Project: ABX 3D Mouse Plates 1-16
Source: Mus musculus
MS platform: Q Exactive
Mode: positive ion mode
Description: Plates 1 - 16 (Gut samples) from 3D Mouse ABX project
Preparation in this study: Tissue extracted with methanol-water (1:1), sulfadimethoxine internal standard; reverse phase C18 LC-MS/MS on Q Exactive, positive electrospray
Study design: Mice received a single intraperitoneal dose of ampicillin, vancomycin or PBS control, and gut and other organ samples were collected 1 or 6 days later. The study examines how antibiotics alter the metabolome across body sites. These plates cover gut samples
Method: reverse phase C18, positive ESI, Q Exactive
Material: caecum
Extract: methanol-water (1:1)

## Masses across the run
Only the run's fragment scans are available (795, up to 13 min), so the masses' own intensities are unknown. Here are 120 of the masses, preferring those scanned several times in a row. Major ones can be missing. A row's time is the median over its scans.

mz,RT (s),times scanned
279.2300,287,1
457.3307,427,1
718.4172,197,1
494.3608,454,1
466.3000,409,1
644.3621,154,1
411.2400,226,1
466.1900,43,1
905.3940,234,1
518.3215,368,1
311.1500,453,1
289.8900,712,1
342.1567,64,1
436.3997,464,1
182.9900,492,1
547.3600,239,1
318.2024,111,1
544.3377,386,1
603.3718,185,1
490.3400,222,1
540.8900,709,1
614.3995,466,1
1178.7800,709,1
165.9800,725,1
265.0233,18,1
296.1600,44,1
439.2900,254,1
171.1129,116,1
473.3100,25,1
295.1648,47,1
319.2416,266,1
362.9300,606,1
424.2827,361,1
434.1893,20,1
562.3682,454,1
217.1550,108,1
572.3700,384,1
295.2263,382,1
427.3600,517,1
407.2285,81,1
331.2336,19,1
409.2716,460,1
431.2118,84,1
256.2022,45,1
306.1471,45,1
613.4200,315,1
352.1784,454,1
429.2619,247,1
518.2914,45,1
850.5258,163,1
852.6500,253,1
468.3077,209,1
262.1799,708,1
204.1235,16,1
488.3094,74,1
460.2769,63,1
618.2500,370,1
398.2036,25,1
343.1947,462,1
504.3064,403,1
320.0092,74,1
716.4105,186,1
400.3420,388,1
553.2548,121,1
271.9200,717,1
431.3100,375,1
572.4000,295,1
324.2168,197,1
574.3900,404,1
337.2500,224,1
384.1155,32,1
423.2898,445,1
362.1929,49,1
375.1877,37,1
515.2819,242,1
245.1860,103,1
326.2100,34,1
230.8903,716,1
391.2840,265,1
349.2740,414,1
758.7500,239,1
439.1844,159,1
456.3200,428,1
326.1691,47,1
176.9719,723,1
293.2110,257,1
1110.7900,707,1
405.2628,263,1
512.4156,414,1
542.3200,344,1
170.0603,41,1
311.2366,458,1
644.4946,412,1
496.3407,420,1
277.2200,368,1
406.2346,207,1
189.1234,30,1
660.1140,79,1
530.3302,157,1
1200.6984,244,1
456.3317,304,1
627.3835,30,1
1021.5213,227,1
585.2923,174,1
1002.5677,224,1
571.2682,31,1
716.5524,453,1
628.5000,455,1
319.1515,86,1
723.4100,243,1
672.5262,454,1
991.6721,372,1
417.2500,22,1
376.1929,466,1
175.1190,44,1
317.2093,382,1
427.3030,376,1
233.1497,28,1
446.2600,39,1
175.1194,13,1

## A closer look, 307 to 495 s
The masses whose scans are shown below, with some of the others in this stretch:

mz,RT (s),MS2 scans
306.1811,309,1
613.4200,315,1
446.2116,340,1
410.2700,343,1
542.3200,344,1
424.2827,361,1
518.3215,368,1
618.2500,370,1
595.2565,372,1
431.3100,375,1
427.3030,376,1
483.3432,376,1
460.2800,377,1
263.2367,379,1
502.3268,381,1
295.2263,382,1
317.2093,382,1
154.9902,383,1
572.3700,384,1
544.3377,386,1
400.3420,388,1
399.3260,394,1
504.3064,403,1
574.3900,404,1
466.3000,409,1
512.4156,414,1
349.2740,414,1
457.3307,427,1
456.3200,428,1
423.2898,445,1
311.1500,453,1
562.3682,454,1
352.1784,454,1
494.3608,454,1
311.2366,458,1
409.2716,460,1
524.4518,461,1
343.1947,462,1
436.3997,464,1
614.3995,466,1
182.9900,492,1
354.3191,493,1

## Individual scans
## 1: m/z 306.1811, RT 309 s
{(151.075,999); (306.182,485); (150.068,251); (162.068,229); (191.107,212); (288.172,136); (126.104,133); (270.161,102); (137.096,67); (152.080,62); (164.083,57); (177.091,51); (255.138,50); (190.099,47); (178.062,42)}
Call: Formula only (level 4): C16H23N3O3, [M+H]+.
Peak assignments:
- m/z 137.096 C9H13O+
- m/z 150.068 C9H10O2+•
- m/z 151.075 C9H11O2+
- m/z 162.068 C10H10O2+•
- m/z 177.091 C11H13O2+
- m/z 190.099 C10H12N3O+
- m/z 191.107 C12H15O2+
- m/z 270.161 C16H20N3O+ (2 H2O lost)
- m/z 288.172 C16H22N3O2+ (H2O lost)
- m/z 306.182 C16H24N3O3+ (precursor)

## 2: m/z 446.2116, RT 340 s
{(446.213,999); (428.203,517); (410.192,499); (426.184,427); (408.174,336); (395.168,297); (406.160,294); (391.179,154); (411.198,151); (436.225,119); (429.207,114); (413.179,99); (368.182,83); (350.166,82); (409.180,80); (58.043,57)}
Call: C31H28NO2+ fits the precursor's mass; [M+H]+ of C31H27NO2. Structure not assigned.
Peak assignments:
- m/z 350.166 C26H22O+•
- m/z 395.168 C30H21N+•
- m/z 410.192 C31H24N+ (2 H2O lost)
- m/z 411.198 C31H25N+•
- m/z 413.179 C30H23NO+•
- m/z 428.203 C31H26NO+ (H2O lost)
- m/z 446.213 C31H28NO2+ (precursor)

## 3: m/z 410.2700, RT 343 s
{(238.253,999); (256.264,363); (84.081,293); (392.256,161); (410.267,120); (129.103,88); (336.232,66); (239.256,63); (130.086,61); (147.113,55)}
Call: Formula C26H35NO3 ([M+H]+), rings plus double bonds: 10. No structure assigned.
Peak assignments:
- m/z 84.081 C5H10N+
- m/z 130.086 C6H12NO2+
- m/z 336.232 C23H30NO+ (C3H6O2 lost)
- m/z 410.267 C26H36NO3+ (precursor)

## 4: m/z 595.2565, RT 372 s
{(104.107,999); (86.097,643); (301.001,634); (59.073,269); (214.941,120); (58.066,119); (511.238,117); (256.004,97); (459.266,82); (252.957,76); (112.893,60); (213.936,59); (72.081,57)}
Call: Fragments with one fitting formula: 104.107 C5H14NO+, 86.097 C5H12N+, 72.081 C4H10N+, 58.066 C3H8N+. Often a marker: 104.107 (choline), 86.097 (leucine or isoleucine immonium); isomers are possible. Formula: undetermined. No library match.

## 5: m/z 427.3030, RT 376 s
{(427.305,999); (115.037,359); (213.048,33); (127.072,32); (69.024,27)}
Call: Best ion formula, uncertain: C22H44NaO6+. Estimated probability 0.62.
Chance of each structure for C22H44O6 [M+Na]+:
- 2-hexadecoxy-6-(hydroxymethyl)oxane-3,4,5-triol, CCCCCCCCCCCCCCCCOC1OC(CO)C(O)C(O)C1O, p=0.07
- 2,3-dihydroxypropyl 3-(2-tetradecoxyethoxy)propanoate, CCCCCCCCCCCCCCOCCOCCC(=O)OCC(O)CO, p=0.03
- other, p=0.90
Peak assignments:
- m/z 115.037 C3H8NaO3+
- m/z 427.305 C22H44NaO6+ (precursor)

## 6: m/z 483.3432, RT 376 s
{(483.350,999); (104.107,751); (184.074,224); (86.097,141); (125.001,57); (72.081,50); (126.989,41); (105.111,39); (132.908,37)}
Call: Fragments with one fitting formula: 104.107 C5H14NO+, 86.097 C5H12N+, 72.081 C4H10N+. Often a marker: 104.107 (choline); isomers are possible. Ranked ion formulas (unconfirmed): C26H47N2O6+, score 0.25. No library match.

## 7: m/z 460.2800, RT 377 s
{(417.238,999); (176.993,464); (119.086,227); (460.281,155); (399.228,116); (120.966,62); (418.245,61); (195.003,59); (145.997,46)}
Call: A weak lead: LPE O-16:1, C21H44NO6P, [M+Na]+. Estimated probability 0.53.
Peak assignments:
- m/z 119.086 C9H11+
- m/z 145.997 C2H6NNaO3P+
- m/z 176.993 C3H7NaO5P+
- m/z 195.003 C3H9NaO6P+
- m/z 399.228 C19H37NaO5P+ (C2H7NO lost)
- m/z 417.238 C19H39NaO6P+ (C2H5N lost)
- m/z 460.281 C21H44NNaO6P+ (precursor)

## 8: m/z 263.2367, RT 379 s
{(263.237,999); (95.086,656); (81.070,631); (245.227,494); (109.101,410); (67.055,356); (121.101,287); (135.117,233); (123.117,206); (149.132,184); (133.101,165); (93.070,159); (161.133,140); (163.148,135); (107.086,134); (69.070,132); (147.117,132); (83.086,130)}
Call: Ion formula C18H31O+; adduct and structure open. Estimated probability 1.00. Likely class: Fatty Acyls.
Peak assignments:
- m/z 67.055 C5H7+
- m/z 69.070 C5H9+
- m/z 81.070 C6H9+
- m/z 83.086 C6H11+
- m/z 93.070 C7H9+
- m/z 95.086 C7H11+
- m/z 107.086 C8H11+
- m/z 109.101 C8H13+
- m/z 121.101 C9H13+
- m/z 123.117 C9H15+
- m/z 133.101 C10H13+
- m/z 135.117 C10H15+
- m/z 147.117 C11H15+
- m/z 149.132 C11H17+
- m/z 161.133 C12H17+
- m/z 163.148 C12H19+
- m/z 245.227 C18H29+ (H2O lost)
- m/z 263.237 C18H31O+ (precursor)

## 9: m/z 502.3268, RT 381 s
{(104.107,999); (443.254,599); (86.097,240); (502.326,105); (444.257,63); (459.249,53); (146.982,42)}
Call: Likely formula C24H50NO6P ([M+Na]+, ion C24H50NNaO6P+). Estimated probability 1.00. Likely class: Glycerophospholipids.
Peak assignments:
- m/z 86.097 C5H12N+
- m/z 104.107 C5H14NO+
- m/z 146.982 C2H5NaO4P+
- m/z 443.254 C21H41NaO6P+ (C3H9N lost)
- m/z 502.326 C24H50NNaO6P+ (precursor)

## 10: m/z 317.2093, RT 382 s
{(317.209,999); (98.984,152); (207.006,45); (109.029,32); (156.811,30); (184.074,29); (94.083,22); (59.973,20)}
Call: Best ion formula, uncertain: C18H30NaO3+. This scan alone may not settle the call. Estimated probability 0.70.
Peak assignments:
- m/z 109.029 C6H5O2+
- m/z 317.209 C18H30NaO3+ (precursor)

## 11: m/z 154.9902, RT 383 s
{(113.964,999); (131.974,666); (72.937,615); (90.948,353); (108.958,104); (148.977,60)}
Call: Reads as inorganic or metal-containing ion. Estimated probability 0.80.

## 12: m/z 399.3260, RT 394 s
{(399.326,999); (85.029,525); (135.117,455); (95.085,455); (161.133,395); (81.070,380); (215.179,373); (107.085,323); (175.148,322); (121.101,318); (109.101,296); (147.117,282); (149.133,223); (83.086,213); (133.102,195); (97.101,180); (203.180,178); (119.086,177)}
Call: Ion formula C27H43O2+; adduct and structure open. Estimated probability 1.00. Likely class: Steroids and steroid derivatives.
Chance of each structure:
- 3-hydroxy-5-cholestenoic acid, CC(CCCC(C)C1CCC2C3CC=C4CC(O)CCC4(C)C3CCC12C)C(=O)O as [M+H-H2O]+, p=0.06
- 3beta,7beta-Dihydroxy-5beta-cholestan-26-oic acid, CC(CCCC(C)C1CCC2C3C(O)CC4CC(O)CCC4(C)C3CCC12C)C(=O)O as [M+H-2H2O]+, p=0.06
- other, p=0.88
Peak assignments:
- m/z 81.070 C6H9+
- m/z 83.086 C6H11+
- m/z 85.029 C4H5O2+
- m/z 95.085 C7H11+
- m/z 97.101 C7H13+
- m/z 107.085 C8H11+
- m/z 109.101 C8H13+
- m/z 119.086 C9H11+
- m/z 121.101 C9H13+
- m/z 133.102 C10H13+
- m/z 135.117 C10H15+
- m/z 147.117 C11H15+
- m/z 149.133 C11H17+
- m/z 161.133 C12H17+
- m/z 175.148 C13H19+
- m/z 203.180 C15H23+
- m/z 215.179 C16H23+
- m/z 399.326 C27H43O2+ (precursor)

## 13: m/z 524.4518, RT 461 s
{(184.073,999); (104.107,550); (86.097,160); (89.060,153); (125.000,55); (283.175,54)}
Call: Fragments with one fitting formula: 104.107 C5H14NO+, 89.060 C4H9O2+, 86.097 C5H12N+. Often a marker: 104.107 (choline), 89.060 (polyethylene glycol unit); isomers are possible. Formula: undetermined. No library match.

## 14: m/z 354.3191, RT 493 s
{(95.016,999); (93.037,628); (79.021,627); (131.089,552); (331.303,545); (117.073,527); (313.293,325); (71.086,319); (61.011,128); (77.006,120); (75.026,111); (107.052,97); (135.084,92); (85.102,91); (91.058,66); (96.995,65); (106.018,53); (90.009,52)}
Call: Fragments with one fitting formula: 85.102 C6H13+, 71.086 C5H11+. Formula: undetermined. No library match.

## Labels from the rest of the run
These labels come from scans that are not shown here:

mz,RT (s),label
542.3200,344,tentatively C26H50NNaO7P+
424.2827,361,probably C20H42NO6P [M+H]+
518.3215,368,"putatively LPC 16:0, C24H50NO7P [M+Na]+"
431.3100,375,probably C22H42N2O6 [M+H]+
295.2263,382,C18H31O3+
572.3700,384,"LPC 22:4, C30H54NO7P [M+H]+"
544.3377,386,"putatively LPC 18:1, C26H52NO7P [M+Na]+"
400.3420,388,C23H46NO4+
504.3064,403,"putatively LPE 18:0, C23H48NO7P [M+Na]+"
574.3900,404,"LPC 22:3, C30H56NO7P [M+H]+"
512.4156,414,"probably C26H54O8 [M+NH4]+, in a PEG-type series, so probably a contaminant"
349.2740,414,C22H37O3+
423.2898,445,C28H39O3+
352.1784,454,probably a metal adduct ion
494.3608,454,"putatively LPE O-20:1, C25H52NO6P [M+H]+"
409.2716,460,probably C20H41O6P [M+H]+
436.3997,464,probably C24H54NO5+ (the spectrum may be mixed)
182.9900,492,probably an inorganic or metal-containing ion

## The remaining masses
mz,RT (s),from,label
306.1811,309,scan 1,probably C16H23N3O3 [M+H]+
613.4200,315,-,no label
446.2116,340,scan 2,probably C31H27NO2 [M+H]+
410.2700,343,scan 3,probably C26H35NO3 [M+H]+
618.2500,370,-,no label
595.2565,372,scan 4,no label
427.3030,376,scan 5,tentatively C22H44NaO6+
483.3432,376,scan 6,no label
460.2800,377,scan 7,"tentatively LPE O-16:1, C21H44NO6P [M+Na]+"
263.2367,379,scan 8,C18H31O+
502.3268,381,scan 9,probably C24H50NO6P [M+Na]+
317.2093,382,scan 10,tentatively C18H30NaO3+
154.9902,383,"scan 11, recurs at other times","probably an inorganic or metal-containing ion (perhaps background, or a peak's tail)"
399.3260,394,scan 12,C27H43O2+
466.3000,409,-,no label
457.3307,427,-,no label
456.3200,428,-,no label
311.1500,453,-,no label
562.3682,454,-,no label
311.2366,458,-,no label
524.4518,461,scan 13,no label
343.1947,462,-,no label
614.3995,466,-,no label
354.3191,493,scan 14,no label